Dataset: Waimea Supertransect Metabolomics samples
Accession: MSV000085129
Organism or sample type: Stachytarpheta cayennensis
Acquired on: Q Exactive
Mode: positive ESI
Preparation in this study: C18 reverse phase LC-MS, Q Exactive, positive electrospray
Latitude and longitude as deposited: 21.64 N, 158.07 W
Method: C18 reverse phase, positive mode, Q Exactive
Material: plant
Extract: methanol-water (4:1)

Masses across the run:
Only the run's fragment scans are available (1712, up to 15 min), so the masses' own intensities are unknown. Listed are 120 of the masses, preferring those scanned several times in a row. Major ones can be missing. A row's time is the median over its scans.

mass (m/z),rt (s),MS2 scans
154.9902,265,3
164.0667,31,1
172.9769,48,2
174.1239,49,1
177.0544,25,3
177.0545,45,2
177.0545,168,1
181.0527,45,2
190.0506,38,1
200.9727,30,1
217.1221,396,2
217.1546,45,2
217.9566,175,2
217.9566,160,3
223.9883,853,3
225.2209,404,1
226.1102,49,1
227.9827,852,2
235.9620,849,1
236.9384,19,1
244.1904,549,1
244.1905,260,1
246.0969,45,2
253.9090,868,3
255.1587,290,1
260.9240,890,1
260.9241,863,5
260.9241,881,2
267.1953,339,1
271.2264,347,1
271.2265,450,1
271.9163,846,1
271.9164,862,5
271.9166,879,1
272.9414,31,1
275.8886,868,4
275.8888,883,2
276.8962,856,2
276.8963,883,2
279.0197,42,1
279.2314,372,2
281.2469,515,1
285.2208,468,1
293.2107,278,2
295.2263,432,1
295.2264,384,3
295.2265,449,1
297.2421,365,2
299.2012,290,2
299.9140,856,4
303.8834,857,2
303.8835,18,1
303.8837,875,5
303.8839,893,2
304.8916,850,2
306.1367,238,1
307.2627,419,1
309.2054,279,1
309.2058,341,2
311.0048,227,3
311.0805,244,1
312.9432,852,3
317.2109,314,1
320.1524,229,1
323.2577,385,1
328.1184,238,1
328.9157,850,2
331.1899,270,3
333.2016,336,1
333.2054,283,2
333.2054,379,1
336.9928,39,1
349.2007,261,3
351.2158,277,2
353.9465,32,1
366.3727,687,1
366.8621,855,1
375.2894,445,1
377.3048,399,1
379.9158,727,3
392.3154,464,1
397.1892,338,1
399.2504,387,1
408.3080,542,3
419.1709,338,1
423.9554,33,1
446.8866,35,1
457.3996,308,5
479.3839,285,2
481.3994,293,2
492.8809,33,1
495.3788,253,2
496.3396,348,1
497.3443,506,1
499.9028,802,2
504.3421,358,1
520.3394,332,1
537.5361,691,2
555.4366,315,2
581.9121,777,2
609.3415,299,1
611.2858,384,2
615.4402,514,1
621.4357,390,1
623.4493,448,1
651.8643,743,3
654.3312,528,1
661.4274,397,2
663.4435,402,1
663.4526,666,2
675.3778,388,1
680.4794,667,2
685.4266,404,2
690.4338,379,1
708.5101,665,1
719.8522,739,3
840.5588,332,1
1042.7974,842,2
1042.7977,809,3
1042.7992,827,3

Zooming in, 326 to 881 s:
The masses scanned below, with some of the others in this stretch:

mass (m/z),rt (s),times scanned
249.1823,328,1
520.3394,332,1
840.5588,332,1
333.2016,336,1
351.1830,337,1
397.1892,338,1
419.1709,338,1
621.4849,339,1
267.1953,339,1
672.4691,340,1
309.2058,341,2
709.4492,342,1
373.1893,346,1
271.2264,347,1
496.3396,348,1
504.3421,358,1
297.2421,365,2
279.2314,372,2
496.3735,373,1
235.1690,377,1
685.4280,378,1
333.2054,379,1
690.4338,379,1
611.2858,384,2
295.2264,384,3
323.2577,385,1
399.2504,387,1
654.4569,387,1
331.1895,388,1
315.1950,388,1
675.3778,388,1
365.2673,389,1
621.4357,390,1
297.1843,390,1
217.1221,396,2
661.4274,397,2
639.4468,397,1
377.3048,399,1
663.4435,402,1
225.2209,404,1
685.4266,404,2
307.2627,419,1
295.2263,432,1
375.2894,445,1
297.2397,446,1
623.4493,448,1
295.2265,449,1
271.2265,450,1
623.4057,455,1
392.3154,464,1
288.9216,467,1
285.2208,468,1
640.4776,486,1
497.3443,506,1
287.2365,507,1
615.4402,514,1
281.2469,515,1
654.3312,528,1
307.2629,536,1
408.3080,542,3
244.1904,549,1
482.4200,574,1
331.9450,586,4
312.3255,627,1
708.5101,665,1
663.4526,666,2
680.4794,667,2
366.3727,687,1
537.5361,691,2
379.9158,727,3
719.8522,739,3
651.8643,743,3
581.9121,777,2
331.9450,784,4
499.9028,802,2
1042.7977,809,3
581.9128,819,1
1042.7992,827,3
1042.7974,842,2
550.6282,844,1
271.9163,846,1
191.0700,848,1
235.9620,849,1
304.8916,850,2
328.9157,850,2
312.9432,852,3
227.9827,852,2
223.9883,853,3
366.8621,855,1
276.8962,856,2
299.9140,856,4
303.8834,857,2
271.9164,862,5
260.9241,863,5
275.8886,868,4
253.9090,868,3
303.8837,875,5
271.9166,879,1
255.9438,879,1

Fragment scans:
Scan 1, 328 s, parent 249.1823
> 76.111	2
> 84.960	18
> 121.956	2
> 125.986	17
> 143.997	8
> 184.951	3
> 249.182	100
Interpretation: The ion is C14H26NaO2+. Another ion of the same compound would help confirm this.

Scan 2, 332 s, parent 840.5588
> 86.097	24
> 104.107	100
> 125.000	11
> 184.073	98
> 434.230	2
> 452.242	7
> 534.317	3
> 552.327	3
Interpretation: Formula: undetermined. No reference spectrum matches.

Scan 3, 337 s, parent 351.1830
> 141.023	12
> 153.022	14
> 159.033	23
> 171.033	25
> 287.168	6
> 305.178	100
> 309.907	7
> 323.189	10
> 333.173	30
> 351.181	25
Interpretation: Mass differences fit H2O to 333.173, CH2O2 to 305.178. Formula candidates: C19H28ClN2O2+, score 0.55; C16H31O6S+, score 0.25; C18H28N2O3P+, score 0.19. Top candidate: [M+H]+ of C19H27ClN2O2. Under C19H28ClN2O2+: fragments: 333.173 C19H26ClN2O+, 323.189 C18H28ClN2O+, 305.178 C18H26ClN2+, 171.033 C7H8ClN2O+, 159.033 C6H8ClN2O+, 153.022 C7H6ClN2+. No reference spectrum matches.

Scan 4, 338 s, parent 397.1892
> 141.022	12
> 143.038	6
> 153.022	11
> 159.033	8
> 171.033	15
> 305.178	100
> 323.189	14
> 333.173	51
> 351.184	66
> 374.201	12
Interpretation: Mass differences fit CH2O2 + H2O to 333.173. Formula candidates: C17H33O8S+, score 0.13. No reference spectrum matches.

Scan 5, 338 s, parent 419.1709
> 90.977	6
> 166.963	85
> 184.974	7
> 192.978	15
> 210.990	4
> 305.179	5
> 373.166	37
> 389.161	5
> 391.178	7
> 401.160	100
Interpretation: Mass differences fit H2O to 401.160, CH2O2 to 373.166. Formula candidates: C17H32NaO8S+, score 0.18. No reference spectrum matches.

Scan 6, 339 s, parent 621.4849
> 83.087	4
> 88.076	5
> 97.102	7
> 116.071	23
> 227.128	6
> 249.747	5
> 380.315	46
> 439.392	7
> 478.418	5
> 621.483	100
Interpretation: Formula: undetermined. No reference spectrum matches.

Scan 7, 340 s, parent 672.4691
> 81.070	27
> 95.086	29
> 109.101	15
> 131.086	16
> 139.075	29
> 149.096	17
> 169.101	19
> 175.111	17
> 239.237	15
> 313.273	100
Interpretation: Formula: undetermined. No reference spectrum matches.

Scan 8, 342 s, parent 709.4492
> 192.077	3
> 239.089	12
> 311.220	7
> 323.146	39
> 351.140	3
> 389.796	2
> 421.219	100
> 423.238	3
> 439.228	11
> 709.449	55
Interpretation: Formula: undetermined. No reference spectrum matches.

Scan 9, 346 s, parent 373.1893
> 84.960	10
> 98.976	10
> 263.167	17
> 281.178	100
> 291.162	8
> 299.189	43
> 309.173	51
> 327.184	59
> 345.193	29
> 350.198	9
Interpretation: Reads as calcium adduct ion (CaC17H33O6+).

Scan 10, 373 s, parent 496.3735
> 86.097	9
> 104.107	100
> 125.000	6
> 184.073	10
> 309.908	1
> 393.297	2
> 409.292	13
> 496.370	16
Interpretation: Probably LPC O-17:0, C25H54NO6P, as [M+H]+.
Annotated peaks: 86.097 C5H12N+; 104.107 C5H14NO+; 125.000 C2H6O4P+; 184.073 C5H15NO4P+

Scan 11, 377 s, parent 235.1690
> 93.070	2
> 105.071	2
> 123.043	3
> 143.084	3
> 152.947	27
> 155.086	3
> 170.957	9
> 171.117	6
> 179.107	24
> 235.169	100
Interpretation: Tentative composition C15H23O2+.

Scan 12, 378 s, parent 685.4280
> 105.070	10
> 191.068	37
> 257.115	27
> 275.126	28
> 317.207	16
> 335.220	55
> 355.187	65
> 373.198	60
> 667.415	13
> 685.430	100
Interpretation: Tentative composition C38H62NaO9+.

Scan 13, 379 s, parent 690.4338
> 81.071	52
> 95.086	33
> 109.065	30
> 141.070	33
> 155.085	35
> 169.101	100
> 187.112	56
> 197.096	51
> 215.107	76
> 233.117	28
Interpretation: Formula: undetermined. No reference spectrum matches.

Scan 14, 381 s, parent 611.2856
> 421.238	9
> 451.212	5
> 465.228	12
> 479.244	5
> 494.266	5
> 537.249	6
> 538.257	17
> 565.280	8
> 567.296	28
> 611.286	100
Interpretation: Ion C35H39N4O6+, likely [M+H]+ of C35H38N4O6; structure open. Class: Tetrapyrroles and derivatives.
Annotated peaks: 421.238 C27H33O4+; 465.228 C28H33O6+; 538.257 C32H34N4O4+•; 565.280 C34H37N4O4+ (loss of CH2O2); 611.286 C35H39N4O6+ (precursor)
Candidates for C35H38N4O6 [M+H]+, with the chance of each: CCC1=C(C)C2=NC1=CC1=NC(=C(CC(=O)OC)C3=NC(=CC4=NC(=C2)C(CC)=C4C)C(C)C3CCC(=O)O)C(C(=O)O)=C1C (in silico) (0.06); CCC1c2cc3[nH]c4c(c3C)C(=O)C(C(=O)O)c4c3nc(cc4[nH]c(cc(n2)C1C)c(C(C)=O)c4C)C(C)C3CCC(=O)OC (0.06); not listed (0.88)

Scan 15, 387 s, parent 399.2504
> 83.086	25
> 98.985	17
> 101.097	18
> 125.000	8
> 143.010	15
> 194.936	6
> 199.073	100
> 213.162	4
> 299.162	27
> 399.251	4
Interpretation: Likely Tri(butoxyethyl)phosphate, CCCCOCCOP(=O)(OCCOCCCC)OCCOCCCC (C18H39O7P, [M+H]+).
Annotated peaks: 83.086 C6H11+; 98.985 H4O4P+; 101.097 C6H13O+; 125.000 C2H6O4P+; 143.010 C2H8O5P+; 199.073 C6H16O5P+; 299.162 C12H28O6P+; 399.251 C18H40O7P+ (precursor)
Candidates for C18H39O7P [M+H]+, with the chance of each: Tri(butoxyethyl)phosphate, CCCCOCCOP(=O)(OCCOCCCC)OCCOCCCC (0.89); not listed (0.11)

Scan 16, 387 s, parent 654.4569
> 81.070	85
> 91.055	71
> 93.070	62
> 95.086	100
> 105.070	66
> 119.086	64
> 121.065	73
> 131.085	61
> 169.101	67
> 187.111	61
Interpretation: Tentative composition C36H64NO9+. Another ion of the same compound would help confirm this.
Annotated peaks: 81.070 C6H9+; 91.055 C7H7+; 93.070 C7H9+; 95.086 C7H11+; 105.070 C8H9+; 119.086 C9H11+; 121.065 C8H9O+; 131.085 C10H11+; 169.101 C13H13+; 187.111 C13H15O+

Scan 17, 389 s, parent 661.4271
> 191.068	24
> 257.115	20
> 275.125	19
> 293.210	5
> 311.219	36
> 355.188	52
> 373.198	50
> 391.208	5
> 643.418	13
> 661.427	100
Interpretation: Ion C36H62NaO9+, likely [M+Na]+ of C36H62O9; structure open.
Annotated peaks: 191.068 C9H12NaO3+; 257.115 C14H18NaO3+; 275.125 C14H20NaO4+; 293.210 C16H30NaO3+; 355.188 C20H28NaO4+; 373.198 C20H30NaO5+; 643.418 C36H60NaO8+ (loss of H2O); 661.427 C36H62NaO9+ (precursor)

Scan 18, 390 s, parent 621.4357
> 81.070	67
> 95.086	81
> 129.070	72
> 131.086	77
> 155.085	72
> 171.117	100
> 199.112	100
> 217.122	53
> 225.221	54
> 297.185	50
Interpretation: Tentative composition C36H61O8+.
Annotated peaks: 81.070 C6H9+; 95.086 C7H11+; 129.070 C10H9+; 131.086 C10H11+; 155.085 C12H11+; 171.117 C13H15+; 199.112 C14H15O+; 217.122 C14H17O2+; 225.221 C15H29O+; 297.185 C20H25O2+

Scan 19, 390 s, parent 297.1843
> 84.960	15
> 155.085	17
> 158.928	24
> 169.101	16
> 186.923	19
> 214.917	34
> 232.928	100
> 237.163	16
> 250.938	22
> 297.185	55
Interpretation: Tentative composition C20H25O2+. Much of the strong signal is not assigned to this ion.

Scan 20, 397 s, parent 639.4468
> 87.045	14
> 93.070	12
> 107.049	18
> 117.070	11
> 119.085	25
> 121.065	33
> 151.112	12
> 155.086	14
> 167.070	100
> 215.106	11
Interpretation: Comes out with scan 17, and the two masses fit one molecule, C36H62O9, as [M+Na]+ there and [M+H]+ here. Going by this scan only: Formula candidates: C36H63O9+, score 0.69. Top candidate: [M+H]+ of C36H62O9. Under C36H63O9+: assigned product ions: 167.070 C9H11O3+, 155.086 C12H11+, 151.112 C10H15O+, 121.065 C8H9O+, 119.085 C9H11+, 117.070 C9H9+, 107.049 C7H7O+, 93.070 C7H9+, 87.045 C4H7O2+. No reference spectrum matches.

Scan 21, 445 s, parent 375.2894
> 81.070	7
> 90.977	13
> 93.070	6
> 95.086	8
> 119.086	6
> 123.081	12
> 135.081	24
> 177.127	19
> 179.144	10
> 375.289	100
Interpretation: Tentative composition C24H39O3+.
Annotated peaks: 81.070 C6H9+; 93.070 C7H9+; 95.086 C7H11+; 119.086 C9H11+; 123.081 C8H11O+; 135.081 C9H11O+; 177.127 C12H17O+; 179.144 C12H19O+; 375.289 C24H39O3+ (precursor)

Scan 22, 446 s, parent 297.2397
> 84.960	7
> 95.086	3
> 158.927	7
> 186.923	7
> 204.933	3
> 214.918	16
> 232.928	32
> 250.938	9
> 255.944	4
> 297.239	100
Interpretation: Likely inorganic or metal-containing ion.

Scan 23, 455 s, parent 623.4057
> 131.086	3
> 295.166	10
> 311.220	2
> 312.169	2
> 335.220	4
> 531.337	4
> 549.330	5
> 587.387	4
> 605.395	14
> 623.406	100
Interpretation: The ion is C40H56NaO4+. Another ion of the same compound would help confirm this.

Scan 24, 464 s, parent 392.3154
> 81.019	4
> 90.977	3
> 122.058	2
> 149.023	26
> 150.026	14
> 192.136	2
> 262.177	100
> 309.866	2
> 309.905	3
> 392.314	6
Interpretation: The ion is C24H42NO3+. A better scan would help confirm this. Much of the strong signal is not assigned to this ion.

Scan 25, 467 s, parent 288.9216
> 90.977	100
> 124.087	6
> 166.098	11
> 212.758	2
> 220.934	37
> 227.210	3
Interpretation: Likely inorganic or metal-containing ion.

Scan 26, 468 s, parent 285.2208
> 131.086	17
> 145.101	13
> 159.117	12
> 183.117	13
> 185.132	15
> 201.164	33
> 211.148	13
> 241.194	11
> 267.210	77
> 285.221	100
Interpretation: A weak lead: FA 20:5, C20H30O2, [M+H-H2O]+.
Annotated peaks: 131.086 C10H11+; 145.101 C11H13+; 159.117 C12H15+; 183.117 C14H15+; 185.132 C14H17+; 201.164 C15H21+ (loss of C5H8O); 211.148 C16H19+ (loss of C4H10O); 267.210 C20H27+ (loss of H2O); 285.221 C20H29O+ (precursor)

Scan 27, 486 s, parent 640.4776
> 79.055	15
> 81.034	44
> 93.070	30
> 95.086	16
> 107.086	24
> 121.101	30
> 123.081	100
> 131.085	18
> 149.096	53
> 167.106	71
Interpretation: Ion C36H66NO8+, likely [M+NH4]+ of C36H62O8; structure open. Another ion of the same compound would help confirm this.
Annotated peaks: 79.055 C6H7+; 81.034 C5H5O+; 93.070 C7H9+; 95.086 C7H11+; 107.086 C8H11+; 121.101 C9H13+; 123.081 C8H11O+; 131.085 C10H11+; 149.096 C10H13O+; 167.106 C10H15O2+

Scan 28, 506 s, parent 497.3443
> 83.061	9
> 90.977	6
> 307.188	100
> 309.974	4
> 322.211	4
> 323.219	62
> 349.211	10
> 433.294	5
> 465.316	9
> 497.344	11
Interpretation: Formula: undetermined. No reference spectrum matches.

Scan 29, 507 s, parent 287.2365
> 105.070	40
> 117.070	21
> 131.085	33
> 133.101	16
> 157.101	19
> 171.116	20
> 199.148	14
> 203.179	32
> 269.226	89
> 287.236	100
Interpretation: The ion is C20H31O+.
Annotated peaks: 105.070 C8H9+; 117.070 C9H9+; 131.085 C10H11+; 133.101 C10H13+; 157.101 C12H13+; 171.116 C13H15+; 199.148 C15H19+ (loss of C5H12O); 203.179 C15H23+ (loss of C5H8O); 287.236 C20H31O+ (precursor)

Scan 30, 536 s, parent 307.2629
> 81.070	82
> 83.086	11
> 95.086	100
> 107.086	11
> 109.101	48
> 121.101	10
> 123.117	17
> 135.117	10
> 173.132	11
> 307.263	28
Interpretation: Ion C20H35O2+, likely [M+H]+ of C20H34O2; structure open.
Annotated peaks: 81.070 C6H9+; 83.086 C6H11+; 95.086 C7H11+; 107.086 C8H11+; 109.101 C8H13+; 121.101 C9H13+; 123.117 C9H15+; 135.117 C10H15+; 307.263 C20H35O2+ (precursor)

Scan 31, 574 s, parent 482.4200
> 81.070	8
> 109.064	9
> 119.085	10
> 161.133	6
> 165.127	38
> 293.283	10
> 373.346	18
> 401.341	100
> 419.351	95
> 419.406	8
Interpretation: Formula: undetermined. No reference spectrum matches.

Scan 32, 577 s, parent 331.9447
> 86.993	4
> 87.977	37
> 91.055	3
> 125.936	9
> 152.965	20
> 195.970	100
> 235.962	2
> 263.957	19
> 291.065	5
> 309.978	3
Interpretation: Likely inorganic or metal-containing ion.

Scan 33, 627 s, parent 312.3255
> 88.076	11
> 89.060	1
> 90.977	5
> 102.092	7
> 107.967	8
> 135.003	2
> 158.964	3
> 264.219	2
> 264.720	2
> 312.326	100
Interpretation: Formula: undetermined. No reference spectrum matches.

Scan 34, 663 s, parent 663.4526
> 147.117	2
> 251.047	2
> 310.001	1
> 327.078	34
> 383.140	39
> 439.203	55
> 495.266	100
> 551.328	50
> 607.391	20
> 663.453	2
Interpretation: [M+H]+, C42H63O4P, c1(OP(=O)(Oc2ccc(C(C)(C)C)cc2C(C)(C)C)Oc2ccc(C(C)(C)C)cc2C(C)(C)C)ccc(C(C)(C)C)cc1C(C)(C)C, Tris(2,4-di-tert-butylphenyl)phosphate [level 2].
Annotated peaks: 383.140 C22H24O4P+; 439.203 C26H32O4P+; 495.266 C30H40O4P+; 551.328 C34H48O4P+; 607.391 C38H56O4P+ (loss of C4H8); 663.453 C42H64O4P+ (precursor)

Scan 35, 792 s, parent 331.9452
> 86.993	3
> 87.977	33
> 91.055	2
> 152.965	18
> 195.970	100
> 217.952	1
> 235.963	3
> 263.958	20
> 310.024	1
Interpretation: Likely inorganic or metal-containing ion.

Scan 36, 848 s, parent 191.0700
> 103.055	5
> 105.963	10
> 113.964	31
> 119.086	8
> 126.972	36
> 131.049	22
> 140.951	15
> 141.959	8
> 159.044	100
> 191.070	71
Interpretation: The ion is C11H11O3+.
Annotated peaks: 103.055 C8H7+ (loss of C3H4O3); 119.086 C9H11+ (loss of C2O3); 131.049 C9H7O+ (loss of C2H4O2); 159.044 C10H7O2+ (loss of CH4O); 191.070 C11H11O3+ (precursor)

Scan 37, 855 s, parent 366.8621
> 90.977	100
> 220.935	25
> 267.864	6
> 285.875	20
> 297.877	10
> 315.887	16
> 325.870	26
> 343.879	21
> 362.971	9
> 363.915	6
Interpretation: Likely inorganic or metal-containing ion.

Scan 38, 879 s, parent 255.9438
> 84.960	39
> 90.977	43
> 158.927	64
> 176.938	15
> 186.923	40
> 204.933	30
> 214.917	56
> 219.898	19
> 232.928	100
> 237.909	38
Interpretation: Likely inorganic or metal-containing ion.

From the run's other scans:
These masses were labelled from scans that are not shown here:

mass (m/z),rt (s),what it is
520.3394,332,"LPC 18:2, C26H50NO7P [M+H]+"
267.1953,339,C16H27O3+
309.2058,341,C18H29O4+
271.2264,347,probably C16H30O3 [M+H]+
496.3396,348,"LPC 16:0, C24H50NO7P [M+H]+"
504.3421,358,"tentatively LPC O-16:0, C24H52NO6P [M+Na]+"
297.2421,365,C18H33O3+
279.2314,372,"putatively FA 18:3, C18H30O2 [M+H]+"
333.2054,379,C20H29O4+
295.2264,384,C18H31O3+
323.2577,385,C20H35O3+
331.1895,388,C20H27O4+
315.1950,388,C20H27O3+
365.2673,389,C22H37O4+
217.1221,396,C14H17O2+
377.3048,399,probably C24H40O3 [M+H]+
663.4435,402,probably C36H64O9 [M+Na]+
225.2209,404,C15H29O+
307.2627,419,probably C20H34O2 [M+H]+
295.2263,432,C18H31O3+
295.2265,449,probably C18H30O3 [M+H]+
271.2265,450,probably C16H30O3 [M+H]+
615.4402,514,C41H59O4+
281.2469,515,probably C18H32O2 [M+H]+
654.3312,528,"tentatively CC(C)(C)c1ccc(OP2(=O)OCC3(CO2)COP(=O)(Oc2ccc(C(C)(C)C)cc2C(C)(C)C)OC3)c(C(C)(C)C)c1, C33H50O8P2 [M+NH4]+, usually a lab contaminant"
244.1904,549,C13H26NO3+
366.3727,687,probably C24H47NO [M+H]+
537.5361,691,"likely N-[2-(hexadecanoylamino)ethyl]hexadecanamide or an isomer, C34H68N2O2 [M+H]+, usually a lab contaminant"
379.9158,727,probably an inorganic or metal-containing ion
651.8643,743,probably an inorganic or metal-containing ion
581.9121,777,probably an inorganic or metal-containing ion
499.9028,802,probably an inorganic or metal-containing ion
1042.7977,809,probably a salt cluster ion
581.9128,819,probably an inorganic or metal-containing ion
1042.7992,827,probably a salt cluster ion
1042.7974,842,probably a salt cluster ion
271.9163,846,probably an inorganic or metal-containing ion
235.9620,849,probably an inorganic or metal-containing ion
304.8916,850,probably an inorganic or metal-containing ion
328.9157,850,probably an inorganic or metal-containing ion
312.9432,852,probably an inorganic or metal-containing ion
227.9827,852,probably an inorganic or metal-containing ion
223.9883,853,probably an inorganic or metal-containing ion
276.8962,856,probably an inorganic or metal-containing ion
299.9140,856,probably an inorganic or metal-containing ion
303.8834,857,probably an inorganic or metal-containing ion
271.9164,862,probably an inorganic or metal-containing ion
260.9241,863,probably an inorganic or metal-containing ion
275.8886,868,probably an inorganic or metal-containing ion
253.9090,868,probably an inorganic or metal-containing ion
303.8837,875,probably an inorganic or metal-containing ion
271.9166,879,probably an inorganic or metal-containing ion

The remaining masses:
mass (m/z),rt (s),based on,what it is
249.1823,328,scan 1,probably C14H26NaO2+
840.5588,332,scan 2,no label
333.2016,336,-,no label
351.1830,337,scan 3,no label
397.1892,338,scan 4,no label
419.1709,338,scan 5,no label
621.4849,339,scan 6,no label
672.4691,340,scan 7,no label
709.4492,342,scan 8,no label
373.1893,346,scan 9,probably a calcium adduct ion
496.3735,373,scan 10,"likely LPC O-17:0, C25H54NO6P [M+H]+"
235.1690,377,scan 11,tentatively C15H23O2+
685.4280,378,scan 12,tentatively C38H62NaO9+
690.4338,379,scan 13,no label
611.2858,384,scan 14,probably C35H38N4O6 [M+H]+
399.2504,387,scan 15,"likely Tri(butoxyethyl)phosphate, C18H39O7P [M+H]+, usually a lab contaminant"
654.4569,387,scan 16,tentatively C36H64NO9+
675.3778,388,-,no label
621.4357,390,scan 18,tentatively C36H61O8+
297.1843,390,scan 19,tentatively C20H25O2+ (the spectrum may be mixed)
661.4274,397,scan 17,probably C36H62O9 [M+Na]+
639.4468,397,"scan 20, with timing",probably [M+H]+ of the molecule that gives 661.4274 (C36H62O9)
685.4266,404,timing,probably [M+2Na-H]+ of the molecule that gives 663.4435 (C36H64O9)
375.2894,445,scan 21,tentatively C24H39O3+
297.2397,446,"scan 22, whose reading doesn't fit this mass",no label
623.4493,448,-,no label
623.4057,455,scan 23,probably C40H56NaO4+
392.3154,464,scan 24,probably C24H42NO3+ (the spectrum may be mixed)
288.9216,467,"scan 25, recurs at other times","probably an inorganic or metal-containing ion (perhaps background, or a peak's tail)"
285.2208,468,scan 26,"tentatively FA 20:5, C20H30O2 [M+H-H2O]+"
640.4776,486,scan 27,probably C36H62O8 [M+NH4]+
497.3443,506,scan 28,no label
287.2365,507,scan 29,C20H31O+
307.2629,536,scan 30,probably C20H34O2 [M+H]+
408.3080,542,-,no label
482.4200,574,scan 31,no label
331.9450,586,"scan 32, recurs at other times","probably an inorganic or metal-containing ion (perhaps background, or a peak's tail)"
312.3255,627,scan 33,no label
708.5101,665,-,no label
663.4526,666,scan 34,"putatively Tris(2,4-di-tert-butylphenyl)phosphate, C42H63O4P [M+H]+, usually a lab contaminant"
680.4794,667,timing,"probably [M+NH4]+ of the molecule that gives 663.4526 (putatively Tris(2,4-di-tert-butylphenyl)phosphate), usually a lab contaminant"
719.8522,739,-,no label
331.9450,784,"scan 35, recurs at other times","probably an inorganic or metal-containing ion (perhaps background, or a peak's tail)"
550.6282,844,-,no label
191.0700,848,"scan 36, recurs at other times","C11H11O3+ (perhaps background, or a peak's tail)"
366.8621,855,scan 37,probably an inorganic or metal-containing ion
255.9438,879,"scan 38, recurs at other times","probably an inorganic or metal-containing ion (perhaps background, or a peak's tail)"

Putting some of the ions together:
- At 397 s, 2 masses probably come from one molecule, C36H62O9: 661.4274 [M+Na]+ and 639.4468 [M+H]+.
- At 402 s, 2 masses probably come from one molecule, C36H64O9: 663.4435 [M+Na]+ and 685.4266 [M+2Na-H]+.
- At 666 s, 2 masses probably come from one molecule, putatively Tris(2,4-di-tert-butylphenyl)phosphate (C42H63O4P), usually a lab contaminant: 663.4526 [M+H]+ and 680.4794 [M+NH4]+.